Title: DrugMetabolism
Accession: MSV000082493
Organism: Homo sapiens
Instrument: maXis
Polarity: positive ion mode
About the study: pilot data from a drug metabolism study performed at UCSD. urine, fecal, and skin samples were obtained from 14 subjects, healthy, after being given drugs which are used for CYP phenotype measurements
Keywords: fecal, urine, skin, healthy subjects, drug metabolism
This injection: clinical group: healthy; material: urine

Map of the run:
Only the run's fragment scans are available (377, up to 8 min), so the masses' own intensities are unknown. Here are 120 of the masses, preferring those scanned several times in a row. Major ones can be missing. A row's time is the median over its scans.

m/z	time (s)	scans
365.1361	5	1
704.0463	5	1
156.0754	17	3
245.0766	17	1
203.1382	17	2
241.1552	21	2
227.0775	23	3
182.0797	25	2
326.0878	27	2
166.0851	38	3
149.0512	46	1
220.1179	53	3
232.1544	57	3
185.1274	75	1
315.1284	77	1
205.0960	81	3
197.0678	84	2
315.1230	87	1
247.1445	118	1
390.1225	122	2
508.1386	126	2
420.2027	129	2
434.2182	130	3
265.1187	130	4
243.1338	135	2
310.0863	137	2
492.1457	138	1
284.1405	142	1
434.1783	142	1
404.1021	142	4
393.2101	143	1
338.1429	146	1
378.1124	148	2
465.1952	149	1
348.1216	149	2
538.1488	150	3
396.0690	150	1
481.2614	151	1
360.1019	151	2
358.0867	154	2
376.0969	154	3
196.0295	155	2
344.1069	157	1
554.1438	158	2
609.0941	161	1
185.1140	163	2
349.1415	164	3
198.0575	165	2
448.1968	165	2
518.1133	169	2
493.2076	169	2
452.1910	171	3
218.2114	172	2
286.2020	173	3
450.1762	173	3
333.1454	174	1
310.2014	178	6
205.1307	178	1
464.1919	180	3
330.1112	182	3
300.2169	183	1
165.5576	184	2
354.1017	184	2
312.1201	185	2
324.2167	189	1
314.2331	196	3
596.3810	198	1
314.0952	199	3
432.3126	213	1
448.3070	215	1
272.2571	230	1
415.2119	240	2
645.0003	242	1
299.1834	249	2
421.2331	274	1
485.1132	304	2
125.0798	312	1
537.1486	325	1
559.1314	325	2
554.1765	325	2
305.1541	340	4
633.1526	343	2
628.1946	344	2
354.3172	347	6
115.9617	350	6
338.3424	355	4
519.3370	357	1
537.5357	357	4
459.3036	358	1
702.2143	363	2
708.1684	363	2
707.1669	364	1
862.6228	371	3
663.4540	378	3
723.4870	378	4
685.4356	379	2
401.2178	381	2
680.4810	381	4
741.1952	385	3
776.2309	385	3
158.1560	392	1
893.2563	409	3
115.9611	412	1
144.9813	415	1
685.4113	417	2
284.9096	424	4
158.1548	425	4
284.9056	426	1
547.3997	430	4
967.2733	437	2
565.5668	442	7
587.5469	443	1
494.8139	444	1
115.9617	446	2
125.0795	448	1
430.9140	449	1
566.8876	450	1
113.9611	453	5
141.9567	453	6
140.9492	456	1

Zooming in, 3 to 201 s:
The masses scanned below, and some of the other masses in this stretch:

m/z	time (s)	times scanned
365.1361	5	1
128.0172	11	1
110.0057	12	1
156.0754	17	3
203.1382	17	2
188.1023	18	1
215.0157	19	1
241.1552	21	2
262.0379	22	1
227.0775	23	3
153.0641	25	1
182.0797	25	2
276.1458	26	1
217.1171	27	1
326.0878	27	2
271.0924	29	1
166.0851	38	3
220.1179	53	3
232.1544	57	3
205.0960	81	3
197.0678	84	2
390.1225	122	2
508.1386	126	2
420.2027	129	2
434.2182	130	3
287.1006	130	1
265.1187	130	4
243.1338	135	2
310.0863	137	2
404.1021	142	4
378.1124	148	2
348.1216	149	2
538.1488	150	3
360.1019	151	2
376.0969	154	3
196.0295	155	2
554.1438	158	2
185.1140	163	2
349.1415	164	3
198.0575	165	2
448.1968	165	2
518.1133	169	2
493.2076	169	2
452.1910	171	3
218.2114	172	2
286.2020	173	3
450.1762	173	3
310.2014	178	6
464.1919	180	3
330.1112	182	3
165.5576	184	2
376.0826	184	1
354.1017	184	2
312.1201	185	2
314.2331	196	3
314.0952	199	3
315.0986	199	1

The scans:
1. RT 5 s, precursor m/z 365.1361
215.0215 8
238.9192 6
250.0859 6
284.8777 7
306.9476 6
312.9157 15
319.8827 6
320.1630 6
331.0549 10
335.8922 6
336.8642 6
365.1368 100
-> Composition C20H22NaO5+; not identified further. This ion alone may not settle the call.

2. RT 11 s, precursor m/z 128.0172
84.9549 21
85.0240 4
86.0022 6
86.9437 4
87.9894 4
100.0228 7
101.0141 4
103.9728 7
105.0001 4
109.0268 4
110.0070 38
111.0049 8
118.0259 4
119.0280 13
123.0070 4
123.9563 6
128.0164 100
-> Composition C5H6NOS+; not identified further. This scan alone may not settle the call.

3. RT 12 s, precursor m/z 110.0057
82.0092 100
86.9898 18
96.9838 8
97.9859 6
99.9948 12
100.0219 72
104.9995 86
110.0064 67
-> Composition C5H4NS+; not identified further. This ion alone may not settle the call.

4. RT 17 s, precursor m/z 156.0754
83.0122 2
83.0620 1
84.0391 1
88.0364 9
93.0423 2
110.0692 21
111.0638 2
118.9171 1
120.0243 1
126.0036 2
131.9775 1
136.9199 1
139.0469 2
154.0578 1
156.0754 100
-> Tentatively histidine, NC(Cc1c[nH]cn1)C(=O)O (C6H9N3O2, [M+H]+). Class: Carboxylic acids and derivatives. This scan alone may not settle the call.
Assigned peaks:
- 83.0122 = C4H3O2+
- 110.0692 = C5H8N3+
- 156.0754 = precursor
Chance of each structure for C6H9N3O2 [M+H]+:
- histidine, NC(Cc1c[nH]cn1)C(=O)O (68%)
- other (32%)

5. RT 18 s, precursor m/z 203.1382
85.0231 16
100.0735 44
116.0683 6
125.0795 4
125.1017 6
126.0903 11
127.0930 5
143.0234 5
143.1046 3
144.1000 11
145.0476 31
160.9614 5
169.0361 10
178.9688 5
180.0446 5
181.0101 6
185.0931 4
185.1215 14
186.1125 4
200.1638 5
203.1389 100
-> Ion C9H19N2O3+, likely [M+H]+ of C9H18N2O3; structure open.

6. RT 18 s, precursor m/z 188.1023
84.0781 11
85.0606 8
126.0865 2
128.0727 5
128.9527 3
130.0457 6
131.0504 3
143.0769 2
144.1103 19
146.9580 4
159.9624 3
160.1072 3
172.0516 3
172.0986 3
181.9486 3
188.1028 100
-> Best ion formula, uncertain: C7H14N3O3+. This ion alone may not settle the call.

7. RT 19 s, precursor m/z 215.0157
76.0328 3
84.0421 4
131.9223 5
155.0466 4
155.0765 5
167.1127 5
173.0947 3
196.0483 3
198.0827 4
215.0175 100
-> Composition C6H8NaO7+; not identified further. This ion alone may not settle the call.

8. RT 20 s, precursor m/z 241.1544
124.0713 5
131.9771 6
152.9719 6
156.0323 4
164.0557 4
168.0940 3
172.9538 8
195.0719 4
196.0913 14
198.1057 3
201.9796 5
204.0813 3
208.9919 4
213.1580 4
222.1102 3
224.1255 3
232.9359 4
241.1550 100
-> Losses from the precursor: NH3 to 224.1255, CO to 213.1580.

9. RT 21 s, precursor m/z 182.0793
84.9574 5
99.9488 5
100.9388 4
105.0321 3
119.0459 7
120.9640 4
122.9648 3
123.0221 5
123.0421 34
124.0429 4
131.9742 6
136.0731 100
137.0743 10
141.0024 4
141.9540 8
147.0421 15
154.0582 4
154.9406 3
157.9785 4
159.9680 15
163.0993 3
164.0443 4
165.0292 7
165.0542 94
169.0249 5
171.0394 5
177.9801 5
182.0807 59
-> Composition C9H12NO3+; not identified further. Class: Carboxylic acids and derivatives. This scan alone may not settle the call.
Assigned peaks:
- 123.0421 = C7H7O2+
- 147.0421 = C9H7O2+
- 165.0542 = C9H9O3+
- 182.0807 = precursor

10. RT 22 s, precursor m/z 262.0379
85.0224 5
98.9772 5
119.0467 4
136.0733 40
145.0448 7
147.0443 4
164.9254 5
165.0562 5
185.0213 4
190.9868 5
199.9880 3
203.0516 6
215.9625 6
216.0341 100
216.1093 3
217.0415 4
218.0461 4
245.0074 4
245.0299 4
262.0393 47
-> Composition C9H12NO6S+; not identified further. This scan alone may not settle the call.

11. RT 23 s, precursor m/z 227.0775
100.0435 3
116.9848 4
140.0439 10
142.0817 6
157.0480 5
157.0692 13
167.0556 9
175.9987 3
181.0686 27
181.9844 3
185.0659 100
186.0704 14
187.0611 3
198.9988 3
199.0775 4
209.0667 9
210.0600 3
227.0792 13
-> Tentatively 5-Acetylamino-6-formylamino-3-methyluracil, CC(=O)Nc1c(NC=O)[nH]c(=O)n(C)c1=O (C8H10N4O4, [M+H]+). Class: Organonitrogen compounds.
Assigned peaks:
- 140.0439 = C5H6N3O2+
- 167.0556 = C6H7N4O2+
- 185.0659 = C6H9N4O3+
- 209.0667 = C8H9N4O3+
- 227.0792 = precursor
Chance of each structure for C8H10N4O4 [M+H]+:
- 5-Acetylamino-6-formylamino-3-methyluracil, CC(=O)Nc1c(NC=O)[nH]c(=O)n(C)c1=O (54%)
- CC(=O)Nc1[nH]c(=O)n(C)c(=O)c1NC=O (7%)
- other (39%)

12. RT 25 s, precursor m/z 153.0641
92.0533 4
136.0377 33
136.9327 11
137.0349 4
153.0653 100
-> Tentatively N1-Methyl-4-pyridone-3-carboxamide, Cn1ccc(=O)c(C(N)=O)c1 (C7H8N2O2, [M+H]+). This scan alone may not settle the call.
Assigned peaks:
- 136.0377 = C7H6NO2+
- 137.0349 = C6H5N2O2+
- 153.0653 = precursor
Chance of each structure for C7H8N2O2 [M+H]+:
- N1-Methyl-4-pyridone-3-carboxamide, Cn1ccc(=O)c(C(N)=O)c1 (66%)
- other (34%)

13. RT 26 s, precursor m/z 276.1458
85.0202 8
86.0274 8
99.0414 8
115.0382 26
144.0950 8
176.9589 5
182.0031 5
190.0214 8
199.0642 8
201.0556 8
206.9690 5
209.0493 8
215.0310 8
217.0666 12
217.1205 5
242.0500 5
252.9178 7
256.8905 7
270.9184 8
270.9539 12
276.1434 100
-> Best ion formula, uncertain: C12H22NO6+. This scan alone may not settle the call.

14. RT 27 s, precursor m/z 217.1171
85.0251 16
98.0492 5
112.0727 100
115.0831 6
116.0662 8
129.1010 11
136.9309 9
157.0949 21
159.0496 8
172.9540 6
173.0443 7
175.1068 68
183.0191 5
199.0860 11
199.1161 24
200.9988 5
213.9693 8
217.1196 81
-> Composition C9H17N2O4+; not identified further. This scan alone may not settle the call.

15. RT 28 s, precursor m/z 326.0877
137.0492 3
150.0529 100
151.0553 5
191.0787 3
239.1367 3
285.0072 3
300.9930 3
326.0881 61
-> Ion C14H16NO8+, likely [M+H]+ of C14H15NO8; structure open. This scan alone may not settle the call.
Assigned peaks:
- 150.0529 = C8H8NO2+
- 326.0881 = precursor

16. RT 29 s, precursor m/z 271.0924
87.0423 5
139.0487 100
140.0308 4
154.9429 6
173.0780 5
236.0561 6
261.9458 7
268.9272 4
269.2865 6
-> Ion C11H15N2O6+, likely [M+H]+ of C11H14N2O6; structure open. This scan alone may not settle the call.
Assigned peaks:
- 87.0423 = C4H7O2+
- 139.0487 = C6H7N2O2+
- 236.0561 = C11H10NO5+
Chance of each structure for C11H14N2O6 [M+H]+:
- 1 Beta-ribofuranosylpyridin-4-one 3-carboxamide, NC(=O)c1cn(C2OC(CO)C(O)C2O)ccc1=O (13%)
- NC(=O)c1cccn(C2OC(CO)C(O)C2O)c1=O (5%)
- other (82%)

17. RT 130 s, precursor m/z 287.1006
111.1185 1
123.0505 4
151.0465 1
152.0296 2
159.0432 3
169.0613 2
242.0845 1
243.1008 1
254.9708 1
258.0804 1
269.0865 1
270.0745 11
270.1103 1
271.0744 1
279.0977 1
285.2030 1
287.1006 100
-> C13H16N2O4, [M+Na]+: Phenylacetylglutamine or an isomer (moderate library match). NC(=O)CCC(NC(=O)Cc1ccccc1)C(=O)O. Compound class: Organic acids and derivatives > Carboxylic acids and derivatives.
Assigned peaks:
- 151.0465 = C5H8N2NaO2+
- 152.0296 = C5H7NNaO3+
- 270.0745 = C13H13NNaO4+
- 287.1006 = precursor

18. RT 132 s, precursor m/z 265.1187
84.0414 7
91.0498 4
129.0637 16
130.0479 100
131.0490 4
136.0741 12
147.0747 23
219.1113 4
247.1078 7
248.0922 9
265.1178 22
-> Comes out with scan 17, and the two masses fit one molecule, C13H16N2O4, as [M+Na]+ there and [M+H]+ here. Putatively Phenylacetylglutamine (C13H16N2O4, [M+H]+): NC(=O)CCC(NC(=O)Cc1ccccc1)C(=O)O. (Carboxylic acids and derivatives).
Assigned peaks:
- 91.0498 = C2H7N2O2+
- 129.0637 = C5H9N2O2+
- 130.0479 = C5H8NO3+ (*C(CCC(N)=O)C(=O)O)
- 136.0741 = C8H10NO+ (*NC(=O)Cc1ccccc1)
- 147.0747 = C5H11N2O3+ (*NC(CCC(N)=O)C(=O)O)
- 247.1078 = C13H15N2O3+
- 248.0922 = C13H14NO4+
- 265.1178 = precursor

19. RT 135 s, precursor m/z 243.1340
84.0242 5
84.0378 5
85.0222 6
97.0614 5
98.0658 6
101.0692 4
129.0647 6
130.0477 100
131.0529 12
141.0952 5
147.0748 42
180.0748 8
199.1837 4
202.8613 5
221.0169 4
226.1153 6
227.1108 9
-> Ion C11H19N2O4+, likely [M+H]+ of C11H18N2O4; structure open. Class: Carboxylic acids and derivatives.
Assigned peaks:
- 129.0647 = C5H9N2O2+
- 130.0477 = C5H8NO3+
- 147.0748 = C5H11N2O3+

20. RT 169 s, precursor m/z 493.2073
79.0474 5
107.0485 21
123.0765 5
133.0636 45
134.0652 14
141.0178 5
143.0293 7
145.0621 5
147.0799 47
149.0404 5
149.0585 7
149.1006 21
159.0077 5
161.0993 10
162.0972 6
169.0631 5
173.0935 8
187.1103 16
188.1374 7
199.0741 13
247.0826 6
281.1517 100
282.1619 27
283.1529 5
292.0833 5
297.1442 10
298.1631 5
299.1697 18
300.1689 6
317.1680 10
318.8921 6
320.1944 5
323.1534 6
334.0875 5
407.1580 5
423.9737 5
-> Ion C25H33O10+, likely [M+H]+ of C25H32O10; structure open.
Assigned peaks:
- 107.0485 = C7H7O+
- 133.0636 = C9H9O+
- 141.0178 = C6H5O4+
- 147.0799 = C10H11O+
- 149.0585 = C9H9O2+
- 169.0631 = C12H9O+
- 173.0935 = C12H13O+
- 187.1103 = C13H15O+
- 199.0741 = C13H11O2+
- 247.0826 = C10H15O7+
- 281.1517 = C19H21O2+
- 283.1529 = C15H23O5+
- 297.1442 = C19H21O3+

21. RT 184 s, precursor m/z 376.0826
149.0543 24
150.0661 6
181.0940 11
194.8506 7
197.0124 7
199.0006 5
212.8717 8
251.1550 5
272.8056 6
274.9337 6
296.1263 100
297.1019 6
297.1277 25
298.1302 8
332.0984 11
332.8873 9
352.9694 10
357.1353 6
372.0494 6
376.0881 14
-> Ion C16H19NNaO6S+, likely [M+Na]+ of C16H19NO6S; structure open. This ion alone may not settle the call.
Assigned peaks:
- 197.0124 = C5H9O6S+
- 296.1263 = C16H19NNaO3+

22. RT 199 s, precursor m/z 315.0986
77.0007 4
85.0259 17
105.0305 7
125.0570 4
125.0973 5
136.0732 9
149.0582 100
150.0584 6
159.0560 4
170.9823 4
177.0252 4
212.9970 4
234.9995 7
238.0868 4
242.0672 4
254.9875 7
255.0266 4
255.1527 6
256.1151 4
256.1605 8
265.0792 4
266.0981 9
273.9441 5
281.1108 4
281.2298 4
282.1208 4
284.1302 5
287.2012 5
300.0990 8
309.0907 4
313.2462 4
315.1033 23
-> Composition C19H16NaO3+; not identified further. This ion alone may not settle the call.
Assigned peaks:
- 85.0259 = C2H6NaO2+
- 105.0305 = C5H6NaO+

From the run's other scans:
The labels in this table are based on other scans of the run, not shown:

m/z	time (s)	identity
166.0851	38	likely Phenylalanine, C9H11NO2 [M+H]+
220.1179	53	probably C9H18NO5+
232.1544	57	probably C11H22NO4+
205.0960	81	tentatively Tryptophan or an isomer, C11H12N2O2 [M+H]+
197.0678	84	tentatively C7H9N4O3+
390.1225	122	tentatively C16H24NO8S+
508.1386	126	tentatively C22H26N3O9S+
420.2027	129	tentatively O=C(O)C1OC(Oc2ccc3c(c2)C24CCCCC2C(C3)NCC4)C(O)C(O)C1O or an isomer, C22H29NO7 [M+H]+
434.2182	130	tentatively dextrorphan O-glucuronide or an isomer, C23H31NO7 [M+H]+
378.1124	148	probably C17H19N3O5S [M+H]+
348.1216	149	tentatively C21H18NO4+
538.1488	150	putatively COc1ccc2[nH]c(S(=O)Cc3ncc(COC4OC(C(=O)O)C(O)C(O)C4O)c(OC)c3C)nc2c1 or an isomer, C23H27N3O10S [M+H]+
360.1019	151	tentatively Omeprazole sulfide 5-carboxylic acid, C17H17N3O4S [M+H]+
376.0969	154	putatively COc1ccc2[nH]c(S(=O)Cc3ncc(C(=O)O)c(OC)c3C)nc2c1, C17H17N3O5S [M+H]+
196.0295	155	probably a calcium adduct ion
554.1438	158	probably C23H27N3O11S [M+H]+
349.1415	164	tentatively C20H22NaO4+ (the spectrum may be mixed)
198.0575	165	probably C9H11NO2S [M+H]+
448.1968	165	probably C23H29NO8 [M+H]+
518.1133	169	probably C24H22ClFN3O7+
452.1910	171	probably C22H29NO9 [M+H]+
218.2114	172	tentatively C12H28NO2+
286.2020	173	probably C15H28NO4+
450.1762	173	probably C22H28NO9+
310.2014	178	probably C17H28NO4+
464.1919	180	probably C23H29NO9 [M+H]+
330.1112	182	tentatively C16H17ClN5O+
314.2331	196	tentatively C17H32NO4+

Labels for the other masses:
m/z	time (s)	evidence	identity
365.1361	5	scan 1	probably C20H22NaO5+
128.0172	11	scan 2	probably C5H6NOS+
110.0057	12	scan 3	probably C5H4NS+
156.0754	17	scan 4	tentatively histidine, C6H9N3O2 [M+H]+
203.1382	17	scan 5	probably C9H18N2O3 [M+H]+
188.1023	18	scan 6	tentatively C7H14N3O3+
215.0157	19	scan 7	probably C6H8NaO7+
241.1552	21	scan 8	unlabelled
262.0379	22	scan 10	probably C9H12NO6S+
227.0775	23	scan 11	tentatively 5-Acetylamino-6-formylamino-3-methyluracil, C8H10N4O4 [M+H]+
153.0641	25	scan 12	tentatively N1-Methyl-4-pyridone-3-carboxamide, C7H8N2O2 [M+H]+
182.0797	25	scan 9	probably C9H12NO3+
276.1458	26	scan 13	tentatively C12H22NO6+
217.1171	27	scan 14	probably C9H17N2O4+
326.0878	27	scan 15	probably C14H15NO8 [M+H]+
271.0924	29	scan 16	probably C11H14N2O6 [M+H]+
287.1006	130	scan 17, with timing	probably [M+Na]+ of the molecule that gives 265.1187 (putatively Phenylacetylglutamine)
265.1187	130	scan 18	putatively Phenylacetylglutamine, C13H16N2O4 [M+H]+
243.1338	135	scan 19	probably C11H18N2O4 [M+H]+
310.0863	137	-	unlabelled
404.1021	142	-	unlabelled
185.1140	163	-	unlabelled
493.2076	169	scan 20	probably C25H32O10 [M+H]+
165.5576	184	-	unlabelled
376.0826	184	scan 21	probably C16H19NO6S [M+Na]+
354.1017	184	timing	probably [M+H]+ of the molecule that gives 376.0826 (C16H19NO6S)
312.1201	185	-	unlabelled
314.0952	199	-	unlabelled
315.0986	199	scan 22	probably C19H16NaO3+

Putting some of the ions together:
- At 130 s, 2 masses probably come from one molecule, putatively Phenylacetylglutamine (C13H16N2O4): 265.1187 [M+H]+ and 287.1006 [M+Na]+.
- At 184 s, 2 masses probably come from one molecule, C16H19NO6S: 376.0826 [M+Na]+ and 354.1017 [M+H]+.